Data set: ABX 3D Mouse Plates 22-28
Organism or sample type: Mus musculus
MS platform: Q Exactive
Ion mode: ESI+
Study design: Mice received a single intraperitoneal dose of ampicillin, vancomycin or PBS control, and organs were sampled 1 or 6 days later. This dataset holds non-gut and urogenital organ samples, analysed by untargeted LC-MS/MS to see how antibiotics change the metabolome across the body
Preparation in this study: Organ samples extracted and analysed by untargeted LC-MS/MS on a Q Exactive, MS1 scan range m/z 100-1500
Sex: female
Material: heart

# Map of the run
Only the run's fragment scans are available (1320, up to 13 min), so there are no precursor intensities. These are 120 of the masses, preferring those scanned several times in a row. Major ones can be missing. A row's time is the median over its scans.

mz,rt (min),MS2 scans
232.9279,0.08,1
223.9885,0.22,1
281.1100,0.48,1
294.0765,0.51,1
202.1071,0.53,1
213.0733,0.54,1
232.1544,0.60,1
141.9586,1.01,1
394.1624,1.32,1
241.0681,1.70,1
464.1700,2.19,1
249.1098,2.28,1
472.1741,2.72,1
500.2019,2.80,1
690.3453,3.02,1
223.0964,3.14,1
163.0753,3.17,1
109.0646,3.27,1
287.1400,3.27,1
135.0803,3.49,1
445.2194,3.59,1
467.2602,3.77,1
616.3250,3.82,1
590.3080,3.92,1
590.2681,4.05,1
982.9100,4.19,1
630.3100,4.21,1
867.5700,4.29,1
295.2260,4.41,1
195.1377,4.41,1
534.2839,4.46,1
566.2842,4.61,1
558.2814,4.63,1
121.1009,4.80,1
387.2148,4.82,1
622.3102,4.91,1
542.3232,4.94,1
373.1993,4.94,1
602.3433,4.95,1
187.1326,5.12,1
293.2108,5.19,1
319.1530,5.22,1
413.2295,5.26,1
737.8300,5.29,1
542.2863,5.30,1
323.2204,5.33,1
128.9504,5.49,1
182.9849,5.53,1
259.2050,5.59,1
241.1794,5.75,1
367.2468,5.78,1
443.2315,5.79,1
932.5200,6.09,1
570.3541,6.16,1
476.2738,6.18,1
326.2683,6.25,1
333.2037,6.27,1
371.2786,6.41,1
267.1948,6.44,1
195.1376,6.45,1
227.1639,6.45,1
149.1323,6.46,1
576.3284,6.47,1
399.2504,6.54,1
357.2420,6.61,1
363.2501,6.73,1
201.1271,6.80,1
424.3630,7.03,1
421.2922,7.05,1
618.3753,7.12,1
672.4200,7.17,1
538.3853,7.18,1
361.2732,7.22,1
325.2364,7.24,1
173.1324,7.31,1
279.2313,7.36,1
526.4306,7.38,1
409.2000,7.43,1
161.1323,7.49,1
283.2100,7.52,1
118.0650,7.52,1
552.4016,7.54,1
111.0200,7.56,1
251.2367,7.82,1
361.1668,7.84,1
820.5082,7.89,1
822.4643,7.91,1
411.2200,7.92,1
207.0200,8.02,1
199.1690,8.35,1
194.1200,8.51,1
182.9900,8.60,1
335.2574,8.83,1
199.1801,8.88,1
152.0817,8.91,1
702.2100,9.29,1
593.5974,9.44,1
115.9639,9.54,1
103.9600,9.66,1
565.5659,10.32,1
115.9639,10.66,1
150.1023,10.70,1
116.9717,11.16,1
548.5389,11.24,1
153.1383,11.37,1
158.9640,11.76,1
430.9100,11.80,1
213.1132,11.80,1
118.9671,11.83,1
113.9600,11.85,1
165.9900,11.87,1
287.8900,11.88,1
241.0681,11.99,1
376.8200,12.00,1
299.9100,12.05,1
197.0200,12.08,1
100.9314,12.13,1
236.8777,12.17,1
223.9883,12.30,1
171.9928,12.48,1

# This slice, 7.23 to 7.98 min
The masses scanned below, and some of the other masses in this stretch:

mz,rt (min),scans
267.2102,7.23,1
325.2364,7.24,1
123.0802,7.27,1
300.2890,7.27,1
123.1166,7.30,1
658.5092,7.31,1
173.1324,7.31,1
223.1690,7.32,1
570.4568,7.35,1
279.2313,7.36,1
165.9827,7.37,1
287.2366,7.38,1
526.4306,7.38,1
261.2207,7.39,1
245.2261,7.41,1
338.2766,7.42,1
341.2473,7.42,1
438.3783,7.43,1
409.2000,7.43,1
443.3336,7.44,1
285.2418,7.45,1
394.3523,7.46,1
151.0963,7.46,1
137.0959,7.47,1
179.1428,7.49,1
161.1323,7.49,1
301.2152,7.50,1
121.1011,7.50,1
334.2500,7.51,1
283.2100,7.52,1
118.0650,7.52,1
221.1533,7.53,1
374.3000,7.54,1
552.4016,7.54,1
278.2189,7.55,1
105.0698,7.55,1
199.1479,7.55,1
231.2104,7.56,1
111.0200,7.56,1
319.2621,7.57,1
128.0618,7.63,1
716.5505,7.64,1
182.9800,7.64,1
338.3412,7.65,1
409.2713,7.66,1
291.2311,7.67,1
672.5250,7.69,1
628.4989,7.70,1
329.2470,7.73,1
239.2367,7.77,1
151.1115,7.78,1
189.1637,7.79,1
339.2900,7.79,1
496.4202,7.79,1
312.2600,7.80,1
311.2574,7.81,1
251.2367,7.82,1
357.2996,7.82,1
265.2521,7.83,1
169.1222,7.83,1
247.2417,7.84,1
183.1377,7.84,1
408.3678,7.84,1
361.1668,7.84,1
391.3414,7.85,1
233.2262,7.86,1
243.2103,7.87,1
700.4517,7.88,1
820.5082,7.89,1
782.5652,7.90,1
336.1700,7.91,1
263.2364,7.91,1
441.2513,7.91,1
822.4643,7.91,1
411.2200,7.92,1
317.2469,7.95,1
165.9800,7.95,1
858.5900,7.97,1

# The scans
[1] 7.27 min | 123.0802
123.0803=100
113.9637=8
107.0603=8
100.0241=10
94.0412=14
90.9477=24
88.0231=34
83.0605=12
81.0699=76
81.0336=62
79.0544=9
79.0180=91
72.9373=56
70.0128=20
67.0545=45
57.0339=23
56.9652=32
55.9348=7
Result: Likely formula C8H10O ([M+H]+, ion C8H11O+).
Fragment ions: 57.0339 C3H5O+ (C5H6 lost); 67.0545 C5H7+ (C3H4O lost); 79.0180 C5H3O+ (C3H8 lost); 79.0544 C6H7+ (C2H4O lost); 81.0336 C5H5O+ (C3H6 lost); 81.0699 C6H9+ (C2H2O lost); 94.0412 C6H6O+•; 123.0803 precursor

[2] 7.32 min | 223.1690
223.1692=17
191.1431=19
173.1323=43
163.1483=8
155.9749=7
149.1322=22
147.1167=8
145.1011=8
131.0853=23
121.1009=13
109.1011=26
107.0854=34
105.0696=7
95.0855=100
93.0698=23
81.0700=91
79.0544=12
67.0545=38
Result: Ion formula C14H23O2+; adduct and structure open.
Fragment ions: 67.0545 C5H7+ (C9H16O2 lost); 79.0544 C6H7+ (C8H16O2 lost); 81.0700 C6H9+ (C8H14O2 lost); 93.0698 C7H9+ (C7H14O2 lost); 95.0855 C7H11+ (C7H12O2 lost); 105.0696 C8H9+ (C6H14O2 lost); 107.0854 C8H11+ (C6H12O2 lost); 109.1011 C8H13+ (C6H10O2 lost); 121.1009 C9H13+ (C5H10O2 lost); 145.1011 C11H13+; 147.1167 C11H15+ (C3H8O2 lost); 149.1322 C11H17+ (C3H6O2 lost); 163.1483 C12H19+ (C2H4O2 lost); 173.1323 C13H17+; 191.1431 C13H19O+ (CH4O lost); 223.1692 precursor

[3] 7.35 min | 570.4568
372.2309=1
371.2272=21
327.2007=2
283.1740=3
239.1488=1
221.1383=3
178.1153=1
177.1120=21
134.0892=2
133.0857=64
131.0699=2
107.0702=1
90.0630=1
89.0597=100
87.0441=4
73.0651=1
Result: Likely formula C29H60O9 ([M+NH4]+, ion C29H64NO9+). Likely class: Organooxygen compounds.
Candidates for C29H60O9 [M+NH4]+, with the chance of each: CCCCCCCCCCCC(C)OCCOCCOCCOCCOCCOCCOCCOCCO (0.26); CCCCCCCCCCCCCOCCOCCOCCOCCOCCOCCOCCOCCO (0.14); CCCCCCCCCCC(CC)OCCOCCOCCOCCOCCOCCOCCOCCO (in silico) (0.04); CCCCCCC(CCCCCC)OCCOCCOCCOCCOCCOCCOCCOCCO (in silico) (0.03); none of these (0.53)
Fragment ions: 87.0441 C4H7O2+; 89.0597 C4H9O2+; 133.0857 C6H13O3+; 177.1120 C8H17O4+; 371.2272 C16H35O9+ (C13H29N lost)

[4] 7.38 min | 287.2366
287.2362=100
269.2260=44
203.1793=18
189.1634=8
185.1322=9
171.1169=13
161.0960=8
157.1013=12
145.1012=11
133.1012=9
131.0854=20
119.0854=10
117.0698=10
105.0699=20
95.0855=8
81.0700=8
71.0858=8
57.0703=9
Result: Ion formula C20H31O+; adduct and structure open.
Fragment ions: 57.0703 C4H9+; 71.0858 C5H11+; 81.0700 C6H9+; 95.0855 C7H11+ (C13H20O lost); 105.0699 C8H9+ (C12H22O lost); 117.0698 C9H9+ (C11H22O lost); 119.0854 C9H11+ (C11H20O lost); 131.0854 C10H11+ (C10H20O lost); 133.1012 C10H13+ (C10H18O lost); 145.1012 C11H13+ (C9H18O lost); 157.1013 C12H13+ (C8H18O lost); 161.0960 C11H13O+ (C9H18 lost); 171.1169 C13H15+ (C7H16O lost); 185.1322 C14H17+ (C6H14O lost); 189.1634 C14H21+ (C6H10O lost); 203.1793 C15H23+ (C5H8O lost); 269.2260 C20H29+ (H2O lost); 287.2362 precursor

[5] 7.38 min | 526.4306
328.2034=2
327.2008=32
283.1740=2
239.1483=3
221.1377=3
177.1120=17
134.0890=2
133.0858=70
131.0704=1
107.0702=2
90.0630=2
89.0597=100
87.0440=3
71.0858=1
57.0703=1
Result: Likely formula C27H56O8 ([M+NH4]+, ion C27H60NO8+). Likely class: Organooxygen compounds.
Candidates for C27H56O8 [M+NH4]+, with the chance of each: CCCCCCCCCCCCCOCCOCCOCCOCCOCCOCCOCCO (0.19); CCCCCCCCCCCC(C)OCCOCCOCCOCCOCCOCCOCCO (in silico) (0.10); none of these (0.71)
Fragment ions: 327.2008 C14H31O8+ (C13H29N lost)

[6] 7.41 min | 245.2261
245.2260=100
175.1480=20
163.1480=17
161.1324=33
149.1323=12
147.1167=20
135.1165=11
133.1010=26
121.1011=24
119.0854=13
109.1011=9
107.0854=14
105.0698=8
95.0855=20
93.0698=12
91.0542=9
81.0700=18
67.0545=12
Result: Ion formula C18H29+; adduct and structure open.
Fragment ions: 67.0545 C5H7+ (C13H22 lost); 81.0700 C6H9+ (C12H20 lost); 91.0542 C7H7+ (C11H22 lost); 93.0698 C7H9+ (C11H20 lost); 95.0855 C7H11+ (C11H18 lost); 105.0698 C8H9+ (C10H20 lost); 107.0854 C8H11+ (C10H18 lost); 109.1011 C8H13+ (C10H16 lost); 119.0854 C9H11+ (C9H18 lost); 121.1011 C9H13+ (C9H16 lost); 133.1010 C10H13+ (C8H16 lost); 135.1165 C10H15+ (C8H14 lost); 147.1167 C11H15+ (C7H14 lost); 149.1323 C11H17+ (C7H12 lost); 161.1324 C12H17+ (C6H12 lost); 163.1480 C12H19+ (C6H10 lost); 175.1480 C13H19+ (C5H10 lost); 245.2260 precursor

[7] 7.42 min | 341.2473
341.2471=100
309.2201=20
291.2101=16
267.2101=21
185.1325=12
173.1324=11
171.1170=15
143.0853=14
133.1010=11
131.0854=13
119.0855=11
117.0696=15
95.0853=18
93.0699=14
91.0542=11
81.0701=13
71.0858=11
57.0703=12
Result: Ion formula probably C23H33O2+.
Fragment ions: 57.0703 C4H9+; 71.0858 C5H11+; 81.0701 C6H9+; 91.0542 C7H7+; 93.0699 C7H9+; 95.0853 C7H11+; 117.0696 C9H9+; 119.0855 C9H11+; 131.0854 C10H11+; 133.1010 C10H13+; 143.0853 C11H11+ (C12H22O2 lost); 171.1170 C13H15+ (C10H18O2 lost); 173.1324 C13H17+ (C10H16O2 lost); 185.1325 C14H17+ (C9H16O2 lost); 267.2101 C20H27+ (C3H6O2 lost); 291.2101 C22H27+; 309.2201 C22H29O+ (CH4O lost); 341.2471 precursor

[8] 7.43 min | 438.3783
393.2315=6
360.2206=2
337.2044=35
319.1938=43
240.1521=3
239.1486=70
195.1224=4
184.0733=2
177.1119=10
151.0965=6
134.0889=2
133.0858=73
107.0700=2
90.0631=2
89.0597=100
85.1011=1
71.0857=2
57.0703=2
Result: Likely formula C23H48O6 ([M+NH4]+, ion C23H52NO6+). Likely class: Organooxygen compounds.
Candidates for C23H48O6 [M+NH4]+, with the chance of each: 2-[2-[2-[2-(2-tridecoxyethoxy)ethoxy]ethoxy]ethoxy]ethanol, CCCCCCCCCCCCCOCCOCCOCCOCCOCCO (0.14); CCCCCCCCCCCC(C)OCCOCCOCCOCCOCCO (in silico) (0.09); CCCCCCCC(CCCCC)OCCOCCOCCOCCOCCO (0.03); none of these (0.74)
Fragment ions: 151.0965 C6H15O4+; 239.1486 C10H23O6+ (C13H29N lost)

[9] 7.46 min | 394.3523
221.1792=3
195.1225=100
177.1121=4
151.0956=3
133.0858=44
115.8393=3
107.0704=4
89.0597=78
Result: Likely formula C21H44O5 ([M+NH4]+, ion C21H48NO5+). Likely class: Organooxygen compounds.
Candidates for C21H44O5 [M+NH4]+, with the chance of each: 2-[2-[2-(2-tridecoxyethoxy)ethoxy]ethoxy]ethanol, CCCCCCCCCCCCCOCCOCCOCCOCCO (0.13); 2-[2-[2-(2-tridecan-7-yloxyethoxy)ethoxy]ethoxy]ethanol, CCCCCCC(CCCCCC)OCCOCCOCCOCCO (0.06); CCCCCCCCCCCC(C)OCCOCCOCCOCCO (in silico) (0.04); none of these (0.77)
Fragment ions: 195.1225 C8H19O5+ (C13H29N lost)

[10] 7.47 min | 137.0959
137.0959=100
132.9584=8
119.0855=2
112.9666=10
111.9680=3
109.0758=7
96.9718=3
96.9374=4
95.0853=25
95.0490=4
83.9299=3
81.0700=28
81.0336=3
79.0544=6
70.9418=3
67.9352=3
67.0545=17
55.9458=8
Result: Ion formula C9H13O+; adduct and structure open.
Fragment ions: 67.0545 C5H7+ (C4H6O lost); 79.0544 C6H7+ (C3H6O lost); 81.0336 C5H5O+ (C4H8 lost); 81.0700 C6H9+ (C3H4O lost); 95.0490 C6H7O+ (C3H6 lost); 95.0853 C7H11+ (C2H2O lost); 119.0855 C9H11+ (H2O lost); 137.0959 precursor

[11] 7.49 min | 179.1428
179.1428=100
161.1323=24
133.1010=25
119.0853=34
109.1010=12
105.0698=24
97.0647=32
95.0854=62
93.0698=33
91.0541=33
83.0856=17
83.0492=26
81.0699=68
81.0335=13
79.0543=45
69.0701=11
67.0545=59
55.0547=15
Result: Ion formula C12H19O+; adduct and structure open.
Fragment ions: 55.0547 C4H7+ (C8H12O lost); 67.0545 C5H7+ (C7H12O lost); 69.0701 C5H9+ (C7H10O lost); 79.0543 C6H7+ (C6H12O lost); 81.0335 C5H5O+ (C7H14 lost); 81.0699 C6H9+ (C6H10O lost); 83.0492 C5H7O+ (C7H12 lost); 83.0856 C6H11+ (C6H8O lost); 91.0541 C7H7+ (C5H12O lost); 93.0698 C7H9+ (C5H10O lost); 95.0854 C7H11+ (C5H8O lost); 97.0647 C6H9O+ (C6H10 lost); 105.0698 C8H9+ (C4H10O lost); 109.1010 C8H13+ (C4H6O lost); 119.0853 C9H11+ (C3H8O lost); 133.1010 C10H13+ (C2H6O lost); 161.1323 C12H17+ (H2O lost); 179.1428 precursor

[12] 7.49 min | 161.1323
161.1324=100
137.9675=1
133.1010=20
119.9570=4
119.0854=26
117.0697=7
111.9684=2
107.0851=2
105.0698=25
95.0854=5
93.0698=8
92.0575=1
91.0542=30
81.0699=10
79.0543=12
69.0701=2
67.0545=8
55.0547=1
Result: Ion formula C12H17+; adduct and structure open.
Fragment ions: 55.0547 C4H7+ (C8H10 lost); 67.0545 C5H7+ (C7H10 lost); 69.0701 C5H9+ (C7H8 lost); 79.0543 C6H7+ (C6H10 lost); 81.0699 C6H9+ (C6H8 lost); 91.0542 C7H7+ (C5H10 lost); 93.0698 C7H9+ (C5H8 lost); 95.0854 C7H11+ (C5H6 lost); 105.0698 C8H9+ (C4H8 lost); 107.0851 C8H11+ (C4H6 lost); 117.0697 C9H9+ (C3H8 lost); 119.0854 C9H11+ (C3H6 lost); 133.1010 C10H13+ (C2H4 lost); 161.1324 precursor

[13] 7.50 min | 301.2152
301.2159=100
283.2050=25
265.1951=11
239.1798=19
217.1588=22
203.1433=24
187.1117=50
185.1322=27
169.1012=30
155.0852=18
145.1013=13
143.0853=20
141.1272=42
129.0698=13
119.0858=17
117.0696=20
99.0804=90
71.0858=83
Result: Ion formula C20H29O2+; adduct and structure open.
Fragment ions: 71.0858 C5H11+; 99.0804 C6H11O+; 117.0696 C9H9+ (C11H20O2 lost); 119.0858 C9H11+ (C11H18O2 lost); 129.0698 C10H9+ (C10H20O2 lost); 141.1272 C9H17O+ (C11H12O lost); 143.0853 C11H11+ (C9H18O2 lost); 145.1013 C11H13+ (C9H16O2 lost); 155.0852 C12H11+ (C8H18O2 lost); 169.1012 C13H13+ (C7H16O2 lost); 185.1322 C14H17+ (C6H12O2 lost); 187.1117 C13H15O+ (C7H14O lost); 203.1433 C14H19O+ (C6H10O lost); 217.1588 C15H21O+ (C5H8O lost); 239.1798 C18H23+ (C2H6O2 lost); 265.1951 C20H25+ (2 H2O lost); 283.2050 C20H27O+ (H2O lost); 301.2159 precursor

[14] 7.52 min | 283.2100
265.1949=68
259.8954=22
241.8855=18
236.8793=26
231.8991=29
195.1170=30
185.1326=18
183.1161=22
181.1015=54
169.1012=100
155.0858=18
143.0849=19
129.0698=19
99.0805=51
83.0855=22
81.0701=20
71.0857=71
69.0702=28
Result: By mass alone: 99.0805 C6H11O+, 83.0855 C6H11+, 81.0701 C6H9+, 71.0857 C5H11+, 69.0702 C5H9+. Formula: undetermined. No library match.

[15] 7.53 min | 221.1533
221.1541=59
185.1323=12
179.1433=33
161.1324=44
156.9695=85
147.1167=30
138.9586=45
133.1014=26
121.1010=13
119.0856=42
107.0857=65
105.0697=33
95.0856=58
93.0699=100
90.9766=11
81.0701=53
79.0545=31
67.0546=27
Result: Ion formula C14H21O2+; adduct and structure open.
Fragment ions: 67.0546 C5H7+ (C9H14O2 lost); 79.0545 C6H7+ (C8H14O2 lost); 81.0701 C6H9+ (C8H12O2 lost); 93.0699 C7H9+ (C7H12O2 lost); 95.0856 C7H11+ (C7H10O2 lost); 105.0697 C8H9+ (C6H12O2 lost); 107.0857 C8H11+ (C6H10O2 lost); 119.0856 C9H11+ (C5H10O2 lost); 121.1010 C9H13+ (C5H8O2 lost); 133.1014 C10H13+ (C4H8O2 lost); 147.1167 C11H15+ (C3H6O2 lost); 161.1324 C12H17+ (C2H4O2 lost); 179.1433 C12H19O+ (C2H2O lost); 185.1323 C14H17+ (2 H2O lost); 221.1541 precursor

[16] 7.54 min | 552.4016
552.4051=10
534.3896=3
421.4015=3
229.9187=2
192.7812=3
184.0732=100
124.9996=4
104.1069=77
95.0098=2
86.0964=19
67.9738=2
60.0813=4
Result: LPC 20:0, C28H58NO7P, [M+H]+; lysophosphatidylcholine by its class-specific fragments.
Fragment ions: 86.0964 C5H12N+; 104.1069 C5H14NO+; 184.0732 C5H15NO4P+; 552.4051 precursor

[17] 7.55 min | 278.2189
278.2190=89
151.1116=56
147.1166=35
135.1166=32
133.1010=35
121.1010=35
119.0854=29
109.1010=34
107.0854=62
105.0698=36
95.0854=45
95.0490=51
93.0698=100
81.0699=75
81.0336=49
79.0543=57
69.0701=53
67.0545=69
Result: Ion formula C18H29O2+; adduct and structure open. The selected precursor is its M+1 isotope peak.

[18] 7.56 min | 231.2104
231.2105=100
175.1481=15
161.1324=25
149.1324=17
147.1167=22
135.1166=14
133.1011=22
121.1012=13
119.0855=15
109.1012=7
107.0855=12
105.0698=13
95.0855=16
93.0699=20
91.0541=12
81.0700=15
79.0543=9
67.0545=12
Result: Ion formula C17H27+; adduct and structure open.
Fragment ions: 67.0545 C5H7+ (C12H20 lost); 79.0543 C6H7+ (C11H20 lost); 81.0700 C6H9+ (C11H18 lost); 91.0541 C7H7+ (C10H20 lost); 93.0699 C7H9+ (C10H18 lost); 95.0855 C7H11+ (C10H16 lost); 105.0698 C8H9+ (C9H18 lost); 107.0855 C8H11+ (C9H16 lost); 109.1012 C8H13+ (C9H14 lost); 119.0855 C9H11+ (C8H16 lost); 121.1012 C9H13+ (C8H14 lost); 133.1011 C10H13+ (C7H14 lost); 135.1166 C10H15+ (C7H12 lost); 147.1167 C11H15+ (C6H12 lost); 149.1324 C11H17+ (C6H10 lost); 161.1324 C12H17+ (C5H10 lost); 175.1481 C13H19+ (C4H8 lost); 231.2105 precursor

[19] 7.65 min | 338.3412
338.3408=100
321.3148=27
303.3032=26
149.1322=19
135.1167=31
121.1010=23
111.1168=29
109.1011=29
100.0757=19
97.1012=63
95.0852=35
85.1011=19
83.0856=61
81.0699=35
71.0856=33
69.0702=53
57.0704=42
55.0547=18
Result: FA 22:1 amide, C22H43NO, [M+H]+ (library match). Class: fatty acid amide.
Fragment ions: 55.0547 C4H7+; 57.0704 C4H9+; 69.0702 C5H9+; 71.0856 C5H11+; 81.0699 C6H9+; 83.0856 C6H11+; 85.1011 C6H13+; 95.0852 C7H11+; 97.1012 C7H13+; 100.0757 C5H10NO+; 109.1011 C8H13+; 111.1168 C8H15+; 121.1010 C9H13+; 135.1167 C10H15+; 149.1322 C11H17+; 303.3032 C22H39+ (H2O + NH3 lost); 321.3148 C22H41O+ (NH3 lost); 338.3408 precursor

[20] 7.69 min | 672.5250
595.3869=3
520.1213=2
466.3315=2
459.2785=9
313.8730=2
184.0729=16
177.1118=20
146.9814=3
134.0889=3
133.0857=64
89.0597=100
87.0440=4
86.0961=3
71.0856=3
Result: Likely formula C34H70O11 ([M+NH4]+, ion C34H74NO11+). Likely class: Organooxygen compounds.
Candidates for C34H70O11 [M+NH4]+, with the chance of each: CCCCCCCCCCCCCCOCCOCCOCCOCCOCCOCCOCCOCCOCCOCCO (0.28); CCCCCCCCCCCCC(C)OCCOCCOCCOCCOCCOCCOCCOCCOCCOCCO (in silico) (0.05); none of these (0.67)
Fragment ions: 87.0440 C4H7O2+; 89.0597 C4H9O2+; 133.0857 C6H13O3+; 177.1118 C8H17O4+; 459.2785 C20H43O11+

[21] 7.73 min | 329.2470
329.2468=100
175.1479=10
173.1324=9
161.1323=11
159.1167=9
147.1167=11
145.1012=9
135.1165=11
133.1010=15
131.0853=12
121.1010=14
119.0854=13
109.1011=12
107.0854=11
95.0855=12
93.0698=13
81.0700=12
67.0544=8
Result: Ion formula C22H33O2+; adduct and structure open. Likely class: Fatty Acyls.
Fragment ions: 67.0544 C5H7+; 81.0700 C6H9+; 93.0698 C7H9+; 95.0855 C7H11+; 107.0854 C8H11+; 109.1011 C8H13+; 119.0854 C9H11+; 121.1010 C9H13+; 131.0853 C10H11+ (C12H22O2 lost); 133.1010 C10H13+ (C12H20O2 lost); 135.1165 C10H15+ (C12H18O2 lost); 145.1012 C11H13+ (C11H20O2 lost); 147.1167 C11H15+ (C11H18O2 lost); 159.1167 C12H15+ (C10H18O2 lost); 161.1323 C12H17+ (C10H16O2 lost); 173.1324 C13H17+ (C9H16O2 lost); 175.1479 C13H19+ (C9H14O2 lost); 329.2468 precursor

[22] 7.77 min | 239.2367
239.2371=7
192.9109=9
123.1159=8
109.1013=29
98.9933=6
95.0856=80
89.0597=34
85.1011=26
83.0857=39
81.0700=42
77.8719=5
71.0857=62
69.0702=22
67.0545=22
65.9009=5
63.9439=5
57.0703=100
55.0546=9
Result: Ion formula C16H31O+; adduct and structure open. Likely class: Fatty Acyls.
Fragment ions: 55.0546 C4H7+ (C12H24O lost); 57.0703 C4H9+ (C12H22O lost); 67.0545 C5H7+ (C11H24O lost); 69.0702 C5H9+ (C11H22O lost); 71.0857 C5H11+ (C11H20O lost); 81.0700 C6H9+ (C10H22O lost); 83.0857 C6H11+ (C10H20O lost); 85.1011 C6H13+ (C10H18O lost); 95.0856 C7H11+ (C9H20O lost); 109.1013 C8H13+ (C8H18O lost); 123.1159 C9H15+ (C7H16O lost); 239.2371 precursor

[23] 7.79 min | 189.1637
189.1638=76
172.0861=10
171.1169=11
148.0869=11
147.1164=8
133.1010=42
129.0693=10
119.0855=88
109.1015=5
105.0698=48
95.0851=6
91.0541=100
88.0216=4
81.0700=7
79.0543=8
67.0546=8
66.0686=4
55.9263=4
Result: Ion formula C14H21+; adduct and structure open.
Candidates for C14H22O [M+H-H2O]+, with the chance of each: C=CC=CC=CC=CC(O)CCCCC (in silico) (0.05); none of these (0.95)
Fragment ions: 67.0546 C5H7+ (C9H14 lost); 79.0543 C6H7+ (C8H14 lost); 81.0700 C6H9+ (C8H12 lost); 91.0541 C7H7+ (C7H14 lost); 95.0851 C7H11+ (C7H10 lost); 105.0698 C8H9+ (C6H12 lost); 109.1015 C8H13+ (C6H8 lost); 119.0855 C9H11+ (C5H10 lost); 133.1010 C10H13+ (C4H8 lost); 147.1164 C11H15+ (C3H6 lost); 189.1638 precursor

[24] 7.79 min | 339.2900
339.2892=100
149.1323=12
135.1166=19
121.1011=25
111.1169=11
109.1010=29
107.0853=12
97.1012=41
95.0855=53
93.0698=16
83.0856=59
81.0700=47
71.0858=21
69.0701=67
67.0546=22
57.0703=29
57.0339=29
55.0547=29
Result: Ion formula C21H39O3+; adduct and structure open. Likely class: Glycerolipids.
Fragment ions: 55.0547 C4H7+; 57.0339 C3H5O+; 57.0703 C4H9+; 67.0546 C5H7+; 69.0701 C5H9+; 71.0858 C5H11+; 81.0700 C6H9+; 83.0856 C6H11+; 93.0698 C7H9+; 95.0855 C7H11+; 97.1012 C7H13+; 107.0853 C8H11+; 109.1010 C8H13+; 111.1169 C8H15+; 121.1011 C9H13+; 135.1166 C10H15+; 149.1323 C11H17+ (C10H22O3 lost); 339.2892 precursor

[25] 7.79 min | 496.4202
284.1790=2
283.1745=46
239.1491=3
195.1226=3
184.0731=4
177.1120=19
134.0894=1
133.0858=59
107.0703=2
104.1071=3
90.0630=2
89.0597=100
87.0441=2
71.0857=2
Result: Likely formula C26H54O7 ([M+NH4]+, ion C26H58NO7+). Likely class: Organooxygen compounds.
Fragment ions: 283.1745 C12H27O7+

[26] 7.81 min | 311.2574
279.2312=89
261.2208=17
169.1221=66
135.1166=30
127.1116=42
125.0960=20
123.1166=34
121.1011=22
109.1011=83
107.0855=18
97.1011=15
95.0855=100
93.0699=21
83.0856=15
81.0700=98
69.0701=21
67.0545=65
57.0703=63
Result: Ion formula C19H35O3+; adduct and structure open. Likely class: Fatty Acyls.
Fragment ions: 57.0703 C4H9+; 67.0545 C5H7+; 69.0701 C5H9+; 81.0700 C6H9+; 83.0856 C6H11+; 93.0699 C7H9+; 95.0855 C7H11+; 97.1011 C7H13+; 107.0855 C8H11+; 109.1011 C8H13+; 121.1011 C9H13+ (C10H22O3 lost); 123.1166 C9H15+ (C10H20O3 lost); 125.0960 C8H13O+ (C11H22O2 lost); 127.1116 C8H15O+ (C11H20O2 lost); 135.1166 C10H15+ (C9H20O3 lost); 169.1221 C10H17O2+ (C9H18O lost); 261.2208 C18H29O+; 279.2312 C18H31O2+ (CH4O lost)

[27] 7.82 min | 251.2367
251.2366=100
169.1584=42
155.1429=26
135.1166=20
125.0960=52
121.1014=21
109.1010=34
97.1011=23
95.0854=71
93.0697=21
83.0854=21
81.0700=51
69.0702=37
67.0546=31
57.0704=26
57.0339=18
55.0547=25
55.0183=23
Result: Likely formula C17H30O ([M+H]+, ion C17H31O+). Likely class: Organooxygen compounds.
Candidates for C17H30O [M+H]+, with the chance of each: CCCCCCCCC(=O)C=CC1CCCCC1 (in silico) (0.11); none of these (0.89)
Fragment ions: 55.0183 C3H3O+ (C14H28 lost); 55.0547 C4H7+ (C13H24O lost); 57.0339 C3H5O+ (C14H26 lost); 57.0704 C4H9+ (C13H22O lost); 67.0546 C5H7+ (C12H24O lost); 69.0702 C5H9+ (C12H22O lost); 81.0700 C6H9+ (C11H22O lost); 83.0854 C6H11+ (C11H20O lost); 93.0697 C7H9+ (C10H22O lost); 95.0854 C7H11+ (C10H20O lost); 97.1011 C7H13+ (C10H18O lost); 109.1010 C8H13+ (C9H18O lost); 121.1014 C9H13+ (C8H18O lost); 125.0960 C8H13O+ (C9H18 lost); 135.1166 C10H15+ (C7H16O lost); 155.1429 C10H19O+ (C7H12 lost); 169.1584 C11H21O+ (C6H10 lost); 251.2366 precursor

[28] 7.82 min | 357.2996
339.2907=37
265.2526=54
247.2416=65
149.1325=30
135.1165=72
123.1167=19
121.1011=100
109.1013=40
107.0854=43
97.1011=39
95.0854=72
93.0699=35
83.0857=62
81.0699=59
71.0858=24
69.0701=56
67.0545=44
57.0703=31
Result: Tentatively the lipid MG 18:1 (C21H40O4, [M+H]+).
Fragment ions: 57.0703 C4H9+; 67.0545 C5H7+; 69.0701 C5H9+; 71.0858 C5H11+; 81.0699 C6H9+; 83.0857 C6H11+; 93.0699 C7H9+; 95.0854 C7H11+; 97.1011 C7H13+; 107.0854 C8H11+; 109.1013 C8H13+; 121.1011 C9H13+; 123.1167 C9H15+; 135.1165 C10H15+; 149.1325 C11H17+; 247.2416 C18H31+; 265.2526 C18H33O+ (C3H8O3 lost)

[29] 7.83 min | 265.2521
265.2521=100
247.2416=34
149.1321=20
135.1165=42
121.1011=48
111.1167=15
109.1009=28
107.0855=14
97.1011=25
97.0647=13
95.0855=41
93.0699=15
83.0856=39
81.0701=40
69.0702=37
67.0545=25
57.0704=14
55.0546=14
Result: Ion formula C18H33O+; adduct and structure open. Likely class: Fatty Acyls.
Fragment ions: 55.0546 C4H7+; 57.0704 C4H9+; 67.0545 C5H7+ (C13H26O lost); 69.0702 C5H9+ (C13H24O lost); 81.0701 C6H9+ (C12H24O lost); 83.0856 C6H11+ (C12H22O lost); 93.0699 C7H9+ (C11H24O lost); 95.0855 C7H11+ (C11H22O lost); 97.0647 C6H9O+ (C12H24 lost); 97.1011 C7H13+ (C11H20O lost); 107.0855 C8H11+ (C10H22O lost); 109.1009 C8H13+ (C10H20O lost); 111.1167 C8H15+ (C10H18O lost); 121.1011 C9H13+ (C9H20O lost); 135.1165 C10H15+ (C8H18O lost); 149.1321 C11H17+ (C7H16O lost); 247.2416 C18H31+ (H2O lost); 265.2521 precursor

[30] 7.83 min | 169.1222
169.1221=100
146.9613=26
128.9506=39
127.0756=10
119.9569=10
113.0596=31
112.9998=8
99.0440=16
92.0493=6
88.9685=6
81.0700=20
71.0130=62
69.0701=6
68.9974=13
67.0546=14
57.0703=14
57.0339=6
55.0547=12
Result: Likely formula C10H16O2 ([M+H]+, ion C10H17O2+).
Candidates for C10H16O2 [M+H]+, with the chance of each: dec-1-ene-1,3-dione, CCCCCCCC(=O)C=C=O (0.21); 4-heptyloxet-2-one, CCCCCCCC1=CC(=O)O1 (0.04); 3-octylideneoxiran-2-one, CCCCCCCC=C1OC1=O (0.03); none of these (0.72)
Fragment ions: 55.0547 C4H7+ (C6H10O2 lost); 57.0339 C3H5O+ (C7H12O lost); 57.0703 C4H9+ (C6H8O2 lost); 67.0546 C5H7+ (C5H10O2 lost); 68.9974 C3HO2+ (C7H16 lost); 69.0701 C5H9+ (C5H8O2 lost); 71.0130 C3H3O2+ (C7H14 lost); 81.0700 C6H9+ (C4H8O2 lost); 99.0440 C5H7O2+ (C5H10 lost); 113.0596 C6H9O2+ (C4H8 lost); 127.0756 C7H11O2+ (C3H6 lost); 169.1221 precursor

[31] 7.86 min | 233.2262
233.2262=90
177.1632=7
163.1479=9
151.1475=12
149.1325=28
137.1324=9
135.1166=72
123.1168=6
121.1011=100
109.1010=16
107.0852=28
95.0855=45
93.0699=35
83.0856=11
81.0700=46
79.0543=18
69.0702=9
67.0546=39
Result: Comes out with scan 27, and the two masses fit one molecule, C17H30O, as [M+H]+ there and [M+H-H2O]+ here. The ion is then C17H29+.
Fragment ions: 67.0546 C5H7+ (C12H22 lost); 69.0702 C5H9+ (C12H20 lost); 79.0543 C6H7+ (C11H22 lost); 81.0700 C6H9+ (C11H20 lost); 83.0856 C6H11+ (C11H18 lost); 93.0699 C7H9+ (C10H20 lost); 95.0855 C7H11+ (C10H18 lost); 107.0852 C8H11+ (C9H18 lost); 109.1010 C8H13+ (C9H16 lost); 121.1011 C9H13+ (C8H16 lost); 123.1168 C9H15+ (C8H14 lost); 135.1166 C10H15+ (C7H14 lost); 137.1324 C10H17+ (C7H12 lost); 149.1325 C11H17+ (C6H12 lost); 151.1475 C11H19+ (C6H10 lost); 163.1479 C12H19+ (C5H10 lost); 177.1632 C13H21+ (C4H8 lost); 233.2262 precursor

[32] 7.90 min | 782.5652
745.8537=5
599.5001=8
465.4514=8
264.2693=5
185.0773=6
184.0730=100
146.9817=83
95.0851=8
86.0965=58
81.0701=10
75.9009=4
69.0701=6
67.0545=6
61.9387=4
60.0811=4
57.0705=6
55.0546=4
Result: Ion formula C42H82NNaO8P+; adduct and structure open. Likely class: Glycerophospholipids.
Fragment ions: 57.0705 C4H9+; 60.0811 C3H10N+; 67.0545 C5H7+; 69.0701 C5H9+; 81.0701 C6H9+; 86.0965 C5H12N+; 95.0851 C7H11+; 146.9817 C2H5NaO4P+; 264.2693 C18H34N+; 599.5001 C37H68NaO4+ (C5H14NO4P lost)

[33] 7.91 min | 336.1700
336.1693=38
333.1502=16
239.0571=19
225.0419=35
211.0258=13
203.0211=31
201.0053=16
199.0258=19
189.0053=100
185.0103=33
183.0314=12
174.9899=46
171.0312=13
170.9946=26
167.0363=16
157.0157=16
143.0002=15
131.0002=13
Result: Reads as metal adduct ion.

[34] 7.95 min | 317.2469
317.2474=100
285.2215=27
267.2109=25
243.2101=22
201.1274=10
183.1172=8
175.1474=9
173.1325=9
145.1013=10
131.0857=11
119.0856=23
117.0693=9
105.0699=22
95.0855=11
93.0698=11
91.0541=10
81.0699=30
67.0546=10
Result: Ion formula C21H33O2+; adduct and structure open.
Fragment ions: 67.0546 C5H7+; 81.0699 C6H9+; 91.0541 C7H7+; 93.0698 C7H9+; 95.0855 C7H11+; 105.0699 C8H9+; 117.0693 C9H9+; 119.0856 C9H11+ (C12H22O2 lost); 131.0857 C10H11+ (C11H22O2 lost); 145.1013 C11H13+ (C10H20O2 lost); 173.1325 C13H17+ (C8H16O2 lost); 175.1474 C13H19+ (C8H14O2 lost); 201.1274 C14H17O+ (C7H16O lost); 243.2101 C18H27+ (C3H6O2 lost); 267.2109 C20H27+; 285.2215 C20H29O+ (CH4O lost); 317.2474 precursor

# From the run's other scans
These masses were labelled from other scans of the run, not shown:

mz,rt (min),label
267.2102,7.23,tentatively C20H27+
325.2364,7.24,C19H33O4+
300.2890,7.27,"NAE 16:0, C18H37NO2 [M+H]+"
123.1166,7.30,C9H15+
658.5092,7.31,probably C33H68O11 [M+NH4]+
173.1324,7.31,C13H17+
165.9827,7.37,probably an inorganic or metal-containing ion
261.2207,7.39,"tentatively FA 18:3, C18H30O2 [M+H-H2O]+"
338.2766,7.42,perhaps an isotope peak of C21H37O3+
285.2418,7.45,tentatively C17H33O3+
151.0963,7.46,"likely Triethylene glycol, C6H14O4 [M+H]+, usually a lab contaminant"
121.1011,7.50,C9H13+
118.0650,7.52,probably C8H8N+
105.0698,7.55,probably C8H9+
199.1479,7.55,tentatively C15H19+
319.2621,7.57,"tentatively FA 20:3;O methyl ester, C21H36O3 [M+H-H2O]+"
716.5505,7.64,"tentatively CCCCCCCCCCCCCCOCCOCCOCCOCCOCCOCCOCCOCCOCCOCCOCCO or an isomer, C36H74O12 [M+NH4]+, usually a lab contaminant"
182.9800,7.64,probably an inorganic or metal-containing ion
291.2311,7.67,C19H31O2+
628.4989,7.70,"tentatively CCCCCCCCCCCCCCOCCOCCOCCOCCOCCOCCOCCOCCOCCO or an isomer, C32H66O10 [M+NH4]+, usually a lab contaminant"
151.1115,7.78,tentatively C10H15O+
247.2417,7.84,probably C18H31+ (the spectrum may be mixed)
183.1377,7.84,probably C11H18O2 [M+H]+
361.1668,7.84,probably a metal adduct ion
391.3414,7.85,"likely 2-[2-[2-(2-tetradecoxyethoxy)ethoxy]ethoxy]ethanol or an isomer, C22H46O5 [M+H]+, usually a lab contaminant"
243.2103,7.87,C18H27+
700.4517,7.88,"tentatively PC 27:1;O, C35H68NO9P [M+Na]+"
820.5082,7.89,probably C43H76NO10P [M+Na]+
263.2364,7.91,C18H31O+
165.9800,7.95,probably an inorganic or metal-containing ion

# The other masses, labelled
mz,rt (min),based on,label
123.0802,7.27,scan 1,probably C8H10O [M+H]+
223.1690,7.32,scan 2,C14H23O2+
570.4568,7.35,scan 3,"probably C29H60O9 [M+NH4]+, in a PEG-type series, so probably a contaminant"
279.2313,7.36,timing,probably [M+H]+ of the molecule that gives 261.2207 (tentatively FA 18:3)
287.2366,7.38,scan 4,C20H31O+
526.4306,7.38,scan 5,"probably C27H56O8 [M+NH4]+, in a PEG-type series, so probably a contaminant"
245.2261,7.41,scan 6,C18H29+
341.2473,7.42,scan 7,tentatively C23H33O2+
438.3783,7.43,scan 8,"probably C23H48O6 [M+NH4]+, in a PEG-type series, so probably a contaminant"
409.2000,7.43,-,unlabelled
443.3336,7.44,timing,"probably [M+Na]+ of the molecule that gives 438.3783 (C23H48O6), in a PEG-type series, so probably a contaminant"
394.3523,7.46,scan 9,"probably C21H44O5 [M+NH4]+, in a PEG-type series, so probably a contaminant"
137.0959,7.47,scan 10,C9H13O+
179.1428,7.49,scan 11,C12H19O+
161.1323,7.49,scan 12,C12H17+
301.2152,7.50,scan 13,C20H29O2+
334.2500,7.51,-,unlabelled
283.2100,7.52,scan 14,unlabelled
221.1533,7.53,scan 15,C14H21O2+
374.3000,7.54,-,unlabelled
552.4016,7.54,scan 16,"LPC 20:0, C28H58NO7P [M+H]+"
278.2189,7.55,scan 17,perhaps an isotope peak of C18H29O2+
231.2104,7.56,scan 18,C17H27+
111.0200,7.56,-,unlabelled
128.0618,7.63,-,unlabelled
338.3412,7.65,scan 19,"putatively FA 22:1 amide, C22H43NO [M+H]+, usually a lab contaminant"
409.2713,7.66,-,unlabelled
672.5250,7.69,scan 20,"probably C34H70O11 [M+NH4]+, in a PEG-type series, so probably a contaminant"
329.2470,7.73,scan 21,C22H33O2+
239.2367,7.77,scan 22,C16H31O+
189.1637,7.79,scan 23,C14H21+
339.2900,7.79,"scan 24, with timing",probably [M+H-H2O]+ of the molecule that gives 357.2996 (tentatively MG 18:1)
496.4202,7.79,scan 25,"probably C26H54O7 [M+NH4]+, in a PEG-type series, so probably a contaminant"
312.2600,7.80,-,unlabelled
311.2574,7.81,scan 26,C19H35O3+
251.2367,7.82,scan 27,probably C17H30O [M+H]+
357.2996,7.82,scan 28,"tentatively MG 18:1, C21H40O4 [M+H]+"
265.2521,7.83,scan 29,C18H33O+
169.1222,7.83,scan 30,probably C10H16O2 [M+H]+
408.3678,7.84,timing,"probably [M+NH4]+ of the molecule that gives 391.3414 (C22H46O5), usually a lab contaminant"
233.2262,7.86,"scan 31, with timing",probably [M+H-H2O]+ of the molecule that gives 251.2367 (C17H30O)
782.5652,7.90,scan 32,C42H82NNaO8P+
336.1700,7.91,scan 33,probably a metal adduct ion
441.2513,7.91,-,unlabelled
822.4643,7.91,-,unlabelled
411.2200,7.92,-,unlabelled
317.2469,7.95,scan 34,C21H33O2+
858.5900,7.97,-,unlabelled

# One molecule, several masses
- At 7.39 min, 2 masses probably come from one molecule, tentatively FA 18:3 (C18H30O2): 261.2207 [M+H-H2O]+ and 279.2313 [M+H]+.
- At 7.43 min, 2 masses probably come from one molecule, C23H48O6, in a PEG-type series, so probably a contaminant: 438.3783 [M+NH4]+ and 443.3336 [M+Na]+.
- At 7.82 min, 2 masses probably come from one molecule, C17H30O: 251.2367 [M+H]+ and 233.2262 [M+H-H2O]+.
- At 7.82 min, 2 masses probably come from one molecule, tentatively MG 18:1 (C21H40O4): 357.2996 [M+H]+ and 339.2900 [M+H-H2O]+.
- At 7.85 min, 2 masses probably come from one molecule, likely 2-[2-[2-(2-tetradecoxyethoxy)ethoxy]ethoxy]ethanol or an isomer (C22H46O5), usually a lab contaminant: 391.3414 [M+H]+ and 408.3678 [M+NH4]+.